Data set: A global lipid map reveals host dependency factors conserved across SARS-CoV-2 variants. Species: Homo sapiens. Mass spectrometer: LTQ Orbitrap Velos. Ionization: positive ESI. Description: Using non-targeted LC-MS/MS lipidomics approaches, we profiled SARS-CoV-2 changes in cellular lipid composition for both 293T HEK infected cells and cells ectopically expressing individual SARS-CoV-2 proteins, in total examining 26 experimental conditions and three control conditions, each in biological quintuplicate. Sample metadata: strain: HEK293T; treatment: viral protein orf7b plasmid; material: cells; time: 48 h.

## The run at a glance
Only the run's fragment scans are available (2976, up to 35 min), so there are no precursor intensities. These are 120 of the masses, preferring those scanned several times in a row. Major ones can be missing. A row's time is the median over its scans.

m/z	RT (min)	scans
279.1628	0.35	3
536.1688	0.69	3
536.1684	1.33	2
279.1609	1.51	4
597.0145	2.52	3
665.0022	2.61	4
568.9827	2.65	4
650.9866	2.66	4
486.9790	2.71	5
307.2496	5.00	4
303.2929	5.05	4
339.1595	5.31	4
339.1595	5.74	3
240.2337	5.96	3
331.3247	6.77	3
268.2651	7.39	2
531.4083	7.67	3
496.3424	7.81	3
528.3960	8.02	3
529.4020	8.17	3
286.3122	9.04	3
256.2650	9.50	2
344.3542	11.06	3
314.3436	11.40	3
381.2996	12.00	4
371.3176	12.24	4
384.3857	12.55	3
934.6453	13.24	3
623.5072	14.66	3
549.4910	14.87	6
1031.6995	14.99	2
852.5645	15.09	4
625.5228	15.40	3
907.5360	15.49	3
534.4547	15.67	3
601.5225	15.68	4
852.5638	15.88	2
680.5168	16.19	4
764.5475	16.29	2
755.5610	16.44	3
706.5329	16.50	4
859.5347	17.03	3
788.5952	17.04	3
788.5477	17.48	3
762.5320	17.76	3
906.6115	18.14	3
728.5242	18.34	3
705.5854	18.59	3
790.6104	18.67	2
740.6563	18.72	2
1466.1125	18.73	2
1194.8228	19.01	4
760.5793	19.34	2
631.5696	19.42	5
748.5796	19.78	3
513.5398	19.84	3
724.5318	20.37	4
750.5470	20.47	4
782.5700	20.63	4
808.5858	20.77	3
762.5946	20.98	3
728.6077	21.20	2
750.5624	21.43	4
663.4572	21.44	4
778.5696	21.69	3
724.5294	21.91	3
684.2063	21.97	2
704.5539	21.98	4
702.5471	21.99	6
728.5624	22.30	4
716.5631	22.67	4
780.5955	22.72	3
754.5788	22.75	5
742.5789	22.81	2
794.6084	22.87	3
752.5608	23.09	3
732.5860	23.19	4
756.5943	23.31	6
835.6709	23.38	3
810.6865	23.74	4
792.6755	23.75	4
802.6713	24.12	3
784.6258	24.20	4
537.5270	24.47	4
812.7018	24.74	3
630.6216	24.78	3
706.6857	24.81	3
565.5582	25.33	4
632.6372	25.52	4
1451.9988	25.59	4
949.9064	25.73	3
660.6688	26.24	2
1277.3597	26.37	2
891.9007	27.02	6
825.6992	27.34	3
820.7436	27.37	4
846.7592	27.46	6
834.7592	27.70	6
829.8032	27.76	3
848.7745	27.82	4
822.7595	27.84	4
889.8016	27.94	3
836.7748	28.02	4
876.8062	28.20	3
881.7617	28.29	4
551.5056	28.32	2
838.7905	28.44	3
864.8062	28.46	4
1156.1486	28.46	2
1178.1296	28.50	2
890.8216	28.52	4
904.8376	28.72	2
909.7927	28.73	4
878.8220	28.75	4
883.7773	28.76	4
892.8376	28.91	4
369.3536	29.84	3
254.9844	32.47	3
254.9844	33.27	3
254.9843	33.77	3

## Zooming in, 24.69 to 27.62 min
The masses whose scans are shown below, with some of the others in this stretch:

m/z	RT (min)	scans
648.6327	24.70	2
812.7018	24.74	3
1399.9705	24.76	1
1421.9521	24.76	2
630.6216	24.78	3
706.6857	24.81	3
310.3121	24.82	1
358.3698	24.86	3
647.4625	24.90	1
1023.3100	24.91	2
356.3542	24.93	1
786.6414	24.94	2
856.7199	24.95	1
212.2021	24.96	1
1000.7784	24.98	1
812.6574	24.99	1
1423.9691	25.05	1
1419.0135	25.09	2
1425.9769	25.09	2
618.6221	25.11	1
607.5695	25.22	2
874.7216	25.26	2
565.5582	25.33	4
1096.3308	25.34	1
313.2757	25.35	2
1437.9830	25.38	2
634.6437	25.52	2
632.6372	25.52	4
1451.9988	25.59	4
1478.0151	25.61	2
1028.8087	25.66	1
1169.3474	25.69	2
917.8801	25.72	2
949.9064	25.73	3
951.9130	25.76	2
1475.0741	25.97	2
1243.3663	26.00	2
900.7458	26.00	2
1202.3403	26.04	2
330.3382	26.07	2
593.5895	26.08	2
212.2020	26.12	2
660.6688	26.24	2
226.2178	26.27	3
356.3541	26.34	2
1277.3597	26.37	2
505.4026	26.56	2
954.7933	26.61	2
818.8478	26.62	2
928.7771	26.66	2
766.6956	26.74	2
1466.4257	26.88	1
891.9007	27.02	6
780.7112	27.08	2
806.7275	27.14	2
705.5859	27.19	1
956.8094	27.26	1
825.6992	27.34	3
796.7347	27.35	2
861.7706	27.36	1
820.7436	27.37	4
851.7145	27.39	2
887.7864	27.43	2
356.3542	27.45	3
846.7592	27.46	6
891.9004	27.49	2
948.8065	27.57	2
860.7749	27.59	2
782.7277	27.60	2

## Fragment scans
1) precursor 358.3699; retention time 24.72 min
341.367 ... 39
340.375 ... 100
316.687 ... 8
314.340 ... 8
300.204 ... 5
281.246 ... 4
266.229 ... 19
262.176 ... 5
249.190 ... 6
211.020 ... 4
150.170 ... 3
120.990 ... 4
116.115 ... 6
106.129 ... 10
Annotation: Ion formula probably C22H48NO2+.

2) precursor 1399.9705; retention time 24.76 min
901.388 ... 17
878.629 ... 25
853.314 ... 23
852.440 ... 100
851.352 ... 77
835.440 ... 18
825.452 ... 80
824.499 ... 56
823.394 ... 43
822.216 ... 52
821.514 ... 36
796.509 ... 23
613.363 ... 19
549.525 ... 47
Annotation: Ion formula probably C77H141O17P2+. Another ion of the same compound would help confirm this. Some main peaks are unassigned, so the spectrum may be mixed.

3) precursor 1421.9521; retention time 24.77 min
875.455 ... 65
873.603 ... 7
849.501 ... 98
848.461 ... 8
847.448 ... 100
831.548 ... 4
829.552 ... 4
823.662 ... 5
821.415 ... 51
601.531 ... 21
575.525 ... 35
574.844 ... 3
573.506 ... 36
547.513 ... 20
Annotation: Ion formula probably C77H140NaO17P2+. Another ion of the same compound would help confirm this. Some main peaks are unassigned, so the spectrum may be mixed.

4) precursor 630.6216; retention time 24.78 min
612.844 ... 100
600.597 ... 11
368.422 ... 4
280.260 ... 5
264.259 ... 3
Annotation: Likely inorganic or metal-containing ion. Confidence 0.80.

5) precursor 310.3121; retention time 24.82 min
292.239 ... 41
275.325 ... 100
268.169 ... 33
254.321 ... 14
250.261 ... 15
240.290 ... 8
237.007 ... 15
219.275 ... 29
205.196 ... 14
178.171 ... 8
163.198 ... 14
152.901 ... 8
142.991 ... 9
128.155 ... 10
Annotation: Ion formula C20H40NO+; adduct and structure open. This scan alone may not settle the call. Some main peaks are unassigned, so the spectrum may be mixed.

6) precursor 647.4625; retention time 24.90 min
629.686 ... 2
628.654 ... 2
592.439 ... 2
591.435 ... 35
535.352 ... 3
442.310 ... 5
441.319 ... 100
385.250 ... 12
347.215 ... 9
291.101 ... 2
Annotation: Ion formula C42H64O3P+; adduct and structure open. This scan alone may not settle the call.

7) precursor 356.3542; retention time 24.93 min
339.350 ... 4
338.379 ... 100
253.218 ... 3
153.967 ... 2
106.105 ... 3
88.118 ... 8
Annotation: Ion formula C22H46NO2+; adduct and structure open. Some main peaks are unassigned, so the spectrum may be mixed.

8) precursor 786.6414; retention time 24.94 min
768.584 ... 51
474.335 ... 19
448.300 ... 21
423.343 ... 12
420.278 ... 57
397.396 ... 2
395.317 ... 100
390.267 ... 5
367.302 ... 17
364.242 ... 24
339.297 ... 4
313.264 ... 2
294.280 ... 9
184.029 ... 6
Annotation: Ion formula probably C45H89NO7P+.

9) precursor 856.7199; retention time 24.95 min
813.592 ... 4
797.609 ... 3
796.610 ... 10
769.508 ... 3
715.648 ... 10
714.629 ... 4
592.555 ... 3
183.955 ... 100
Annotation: Ion formula probably C50H99NO7P+. This scan alone may not settle the call.

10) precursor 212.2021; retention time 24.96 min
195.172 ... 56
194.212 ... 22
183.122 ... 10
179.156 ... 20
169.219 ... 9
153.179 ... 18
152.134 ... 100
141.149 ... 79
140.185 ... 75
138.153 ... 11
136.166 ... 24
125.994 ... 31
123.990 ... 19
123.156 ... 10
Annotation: Ion formula probably C13H26NO+. Some main peaks are unassigned, so the spectrum may be mixed.

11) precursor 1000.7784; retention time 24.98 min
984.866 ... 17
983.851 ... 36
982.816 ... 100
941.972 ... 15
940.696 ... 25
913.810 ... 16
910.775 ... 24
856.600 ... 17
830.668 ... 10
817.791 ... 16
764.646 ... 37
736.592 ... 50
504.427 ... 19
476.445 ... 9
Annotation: Ion formula probably C60H107NO8P+. This scan alone may not settle the call.

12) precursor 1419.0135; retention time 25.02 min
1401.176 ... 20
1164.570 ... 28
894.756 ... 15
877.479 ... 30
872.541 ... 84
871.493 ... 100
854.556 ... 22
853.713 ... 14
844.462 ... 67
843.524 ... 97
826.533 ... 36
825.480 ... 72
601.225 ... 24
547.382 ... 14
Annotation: Ion formula probably C77H146NO17P2+. Some main peaks are unassigned, so the spectrum may be mixed.

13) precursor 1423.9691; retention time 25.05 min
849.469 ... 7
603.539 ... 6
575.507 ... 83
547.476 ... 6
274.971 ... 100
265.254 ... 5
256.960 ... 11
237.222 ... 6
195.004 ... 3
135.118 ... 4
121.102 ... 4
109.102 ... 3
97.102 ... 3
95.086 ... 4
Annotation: Tentatively the lipid CL 68:4 (C77H142O17P2, [M+Na]+). Confidence 0.53.
Assigned peaks:
- 95.086 = C7H11+
- 121.102 = C9H13+
- 135.118 = C10H15+
- 237.222 = C16H29O+
- 256.960 = C3H8NaO8P2+
- 265.254 = C18H33O+
- 274.971 = C3H10NaO9P2+

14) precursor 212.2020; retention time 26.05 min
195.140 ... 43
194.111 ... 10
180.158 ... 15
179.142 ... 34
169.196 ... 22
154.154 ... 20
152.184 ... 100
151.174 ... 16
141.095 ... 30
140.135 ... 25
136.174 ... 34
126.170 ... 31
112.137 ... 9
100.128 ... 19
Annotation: Ion formula probably C13H26NO+. Some main peaks are unassigned, so the spectrum may be mixed.

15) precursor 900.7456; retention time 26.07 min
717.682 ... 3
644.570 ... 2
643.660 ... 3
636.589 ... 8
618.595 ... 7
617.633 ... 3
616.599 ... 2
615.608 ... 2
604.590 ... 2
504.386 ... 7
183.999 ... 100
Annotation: Ion formula probably C52H103NO8P+. This scan alone may not settle the call.

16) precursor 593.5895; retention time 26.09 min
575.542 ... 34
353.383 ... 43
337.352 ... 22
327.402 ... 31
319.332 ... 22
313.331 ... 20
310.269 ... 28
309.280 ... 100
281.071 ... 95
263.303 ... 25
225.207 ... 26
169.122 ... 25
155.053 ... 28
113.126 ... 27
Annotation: Ion formula probably C39H77O3+. Another ion of the same compound would help confirm this. Some main peaks are unassigned, so the spectrum may be mixed.

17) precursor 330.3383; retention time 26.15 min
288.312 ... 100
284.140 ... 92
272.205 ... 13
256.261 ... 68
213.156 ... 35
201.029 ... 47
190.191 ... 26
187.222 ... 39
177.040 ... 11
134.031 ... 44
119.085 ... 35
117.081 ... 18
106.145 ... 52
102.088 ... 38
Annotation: Ion formula probably C20H44NO2+. Some main peaks are unassigned, so the spectrum may be mixed.

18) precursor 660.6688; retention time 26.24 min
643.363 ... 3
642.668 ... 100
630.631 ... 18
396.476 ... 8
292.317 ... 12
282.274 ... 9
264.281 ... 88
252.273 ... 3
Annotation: Ion formula probably C44H86NO2+. This scan alone may not settle the call. Some main peaks are unassigned, so the spectrum may be mixed.

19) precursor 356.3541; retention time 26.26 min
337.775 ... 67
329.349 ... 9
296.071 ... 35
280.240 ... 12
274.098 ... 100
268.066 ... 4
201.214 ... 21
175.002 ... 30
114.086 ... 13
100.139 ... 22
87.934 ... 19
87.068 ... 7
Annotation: Ion formula probably C22H46NO2+. Some main peaks are unassigned, so the spectrum may be mixed.

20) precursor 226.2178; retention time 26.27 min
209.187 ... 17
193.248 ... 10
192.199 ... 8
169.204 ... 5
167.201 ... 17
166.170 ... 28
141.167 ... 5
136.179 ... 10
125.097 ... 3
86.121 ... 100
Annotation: Ion formula probably C14H28NO+. This scan alone may not settle the call. Some main peaks are unassigned, so the spectrum may be mixed.

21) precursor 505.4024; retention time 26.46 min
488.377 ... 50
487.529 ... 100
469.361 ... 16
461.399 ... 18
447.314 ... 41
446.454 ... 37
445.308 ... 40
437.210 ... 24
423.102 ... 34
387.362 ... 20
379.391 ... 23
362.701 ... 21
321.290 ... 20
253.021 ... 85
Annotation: Ion formula probably C30H53N2O4+. Some main peaks are unassigned, so the spectrum may be mixed.

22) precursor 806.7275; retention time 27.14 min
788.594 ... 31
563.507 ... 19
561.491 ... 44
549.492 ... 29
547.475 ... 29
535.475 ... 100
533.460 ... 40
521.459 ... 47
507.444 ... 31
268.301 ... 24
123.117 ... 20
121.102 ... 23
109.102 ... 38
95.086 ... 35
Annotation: Ion formula C50H96NO6+; adduct and structure open. Confidence 0.99. Likely class: Glycerolipids.
Assigned peaks:
- 95.086 = C7H11+
- 109.102 = C8H13+
- 121.102 = C9H13+
- 123.117 = C9H15+
- 268.301 = C18H38N+
- 507.444 = C32H59O4+
- 521.459 = C33H61O4+
- 533.460 = C34H61O4+
- 535.475 = C34H63O4+
- 547.475 = C35H63O4+
- 549.492 = C35H65O4+
- 561.491 = C36H65O4+
- 563.507 = C36H67O4+

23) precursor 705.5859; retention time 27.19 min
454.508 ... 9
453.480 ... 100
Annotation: Ion formula probably C42H82NaO4S+. Another ion of the same compound would help confirm this.

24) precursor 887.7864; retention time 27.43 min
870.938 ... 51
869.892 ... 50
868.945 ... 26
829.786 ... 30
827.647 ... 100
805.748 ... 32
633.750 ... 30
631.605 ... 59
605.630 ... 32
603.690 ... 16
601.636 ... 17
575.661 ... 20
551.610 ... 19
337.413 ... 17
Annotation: Ion formula probably C55H103N2O6+. Another ion of the same compound would help confirm this.

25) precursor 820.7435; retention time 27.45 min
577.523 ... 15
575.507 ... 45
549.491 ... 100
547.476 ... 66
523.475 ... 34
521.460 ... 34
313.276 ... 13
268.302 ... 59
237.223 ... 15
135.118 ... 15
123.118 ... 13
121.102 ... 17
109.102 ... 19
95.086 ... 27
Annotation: Ion formula C51H98NO6+; adduct and structure open. Confidence 1.00. Likely class: Glycerolipids.
Assigned peaks:
- 95.086 = C7H11+
- 109.102 = C8H13+
- 121.102 = C9H13+
- 123.118 = C9H15+
- 135.118 = C10H15+
- 237.223 = C16H29O+
- 268.302 = C18H38N+
- 313.276 = C19H37O3+
- 521.460 = C33H61O4+
- 523.475 = C33H63O4+
- 547.476 = C35H63O4+
- 549.491 = C35H65O4+
- 575.507 = C37H67O4+
- 577.523 = C37H69O4+

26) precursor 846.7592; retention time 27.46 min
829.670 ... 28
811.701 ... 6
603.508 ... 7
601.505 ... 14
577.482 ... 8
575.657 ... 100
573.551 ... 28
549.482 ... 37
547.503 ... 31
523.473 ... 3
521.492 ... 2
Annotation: Ion formula probably C53H100NO6+.

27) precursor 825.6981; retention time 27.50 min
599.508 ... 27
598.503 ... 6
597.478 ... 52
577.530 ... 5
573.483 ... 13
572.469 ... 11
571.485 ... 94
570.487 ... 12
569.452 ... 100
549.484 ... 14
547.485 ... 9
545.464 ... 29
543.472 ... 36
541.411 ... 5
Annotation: Ion formula probably C51H94NaO6+.

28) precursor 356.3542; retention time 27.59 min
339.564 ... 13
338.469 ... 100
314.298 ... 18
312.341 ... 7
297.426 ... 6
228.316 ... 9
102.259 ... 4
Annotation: Ion formula C22H46NO2+; adduct and structure open. This scan alone may not settle the call. Some main peaks are unassigned, so the spectrum may be mixed.

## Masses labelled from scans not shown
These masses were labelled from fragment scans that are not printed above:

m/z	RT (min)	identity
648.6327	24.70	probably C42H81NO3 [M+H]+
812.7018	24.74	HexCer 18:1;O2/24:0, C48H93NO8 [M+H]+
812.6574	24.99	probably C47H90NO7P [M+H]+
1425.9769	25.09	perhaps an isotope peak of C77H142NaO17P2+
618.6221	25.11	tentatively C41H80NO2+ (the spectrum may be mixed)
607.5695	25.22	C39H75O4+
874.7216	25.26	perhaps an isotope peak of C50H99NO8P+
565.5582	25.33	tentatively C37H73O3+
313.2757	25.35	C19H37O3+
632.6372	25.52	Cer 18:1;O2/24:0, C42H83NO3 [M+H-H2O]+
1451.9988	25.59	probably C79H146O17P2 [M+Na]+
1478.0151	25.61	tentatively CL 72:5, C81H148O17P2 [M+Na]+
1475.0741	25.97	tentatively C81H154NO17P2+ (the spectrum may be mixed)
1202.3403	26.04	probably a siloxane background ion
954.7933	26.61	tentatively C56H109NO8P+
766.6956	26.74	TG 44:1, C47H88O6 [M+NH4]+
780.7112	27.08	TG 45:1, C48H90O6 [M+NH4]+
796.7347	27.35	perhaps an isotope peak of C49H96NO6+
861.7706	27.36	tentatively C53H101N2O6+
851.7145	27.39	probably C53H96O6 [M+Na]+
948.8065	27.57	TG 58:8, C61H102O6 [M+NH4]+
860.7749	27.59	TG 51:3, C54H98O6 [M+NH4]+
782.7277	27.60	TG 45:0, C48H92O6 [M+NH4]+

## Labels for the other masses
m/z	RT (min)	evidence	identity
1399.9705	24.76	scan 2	tentatively C77H141O17P2+ (the spectrum may be mixed)
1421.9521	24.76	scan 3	tentatively C77H140NaO17P2+ (the spectrum may be mixed)
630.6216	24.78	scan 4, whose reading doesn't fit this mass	unknown
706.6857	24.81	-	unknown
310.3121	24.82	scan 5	probably C20H40NO+ (the spectrum may be mixed)
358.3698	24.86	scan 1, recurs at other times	tentatively C22H48NO2+ (perhaps background, or a peak's tail)
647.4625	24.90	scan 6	probably C42H64O3P+
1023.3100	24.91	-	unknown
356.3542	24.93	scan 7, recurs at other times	probably C22H46NO2+ (the spectrum may be mixed) (perhaps background, or a peak's tail)
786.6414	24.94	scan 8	tentatively C45H89NO7P+
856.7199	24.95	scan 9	tentatively C50H99NO7P+
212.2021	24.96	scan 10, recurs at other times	tentatively C13H26NO+ (the spectrum may be mixed) (perhaps background, or a peak's tail)
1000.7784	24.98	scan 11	tentatively C60H107NO8P+
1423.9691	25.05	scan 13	tentatively CL 68:4, C77H142O17P2 [M+Na]+
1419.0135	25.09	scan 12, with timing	probably [M+NH4]+ of the molecule that gives 1423.9691 (tentatively CL 68:4)
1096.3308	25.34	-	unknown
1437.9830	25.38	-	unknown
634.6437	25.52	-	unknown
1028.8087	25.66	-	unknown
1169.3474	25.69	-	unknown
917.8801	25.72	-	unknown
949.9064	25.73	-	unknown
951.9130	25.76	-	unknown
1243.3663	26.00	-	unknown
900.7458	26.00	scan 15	tentatively C52H103NO8P+
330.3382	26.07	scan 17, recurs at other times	tentatively C20H44NO2+ (the spectrum may be mixed) (perhaps background, or a peak's tail)
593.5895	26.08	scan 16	tentatively C39H77O3+ (the spectrum may be mixed)
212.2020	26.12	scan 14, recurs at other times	tentatively C13H26NO+ (the spectrum may be mixed) (perhaps background, or a peak's tail)
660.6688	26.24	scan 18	tentatively C44H86NO2+ (the spectrum may be mixed)
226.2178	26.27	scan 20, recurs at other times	tentatively C14H28NO+ (the spectrum may be mixed) (perhaps background, or a peak's tail)
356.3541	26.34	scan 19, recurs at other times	tentatively C22H46NO2+ (the spectrum may be mixed) (perhaps background, or a peak's tail)
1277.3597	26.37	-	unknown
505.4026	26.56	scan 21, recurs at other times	tentatively C30H53N2O4+ (the spectrum may be mixed) (perhaps background, or a peak's tail)
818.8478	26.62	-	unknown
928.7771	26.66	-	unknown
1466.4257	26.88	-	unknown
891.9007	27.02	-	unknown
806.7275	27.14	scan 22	C50H96NO6+
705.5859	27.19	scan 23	tentatively C42H82NaO4S+
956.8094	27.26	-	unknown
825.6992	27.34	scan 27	tentatively C51H94NaO6+
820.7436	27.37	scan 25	C51H98NO6+
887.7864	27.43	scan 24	tentatively C55H103N2O6+
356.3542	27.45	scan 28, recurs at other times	probably C22H46NO2+ (the spectrum may be mixed) (perhaps background, or a peak's tail)
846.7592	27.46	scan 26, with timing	probably [M+NH4]+ of the molecule that gives 851.7145 (C53H96O6)
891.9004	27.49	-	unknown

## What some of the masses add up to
- At 25.05 min, 2 masses probably come from one molecule, tentatively CL 68:4 (C77H142O17P2): 1423.9691 [M+Na]+ and 1419.0135 [M+NH4]+.
- At 27.39 min, 2 masses probably come from one molecule, C53H96O6: 851.7145 [M+Na]+ and 846.7592 [M+NH4]+.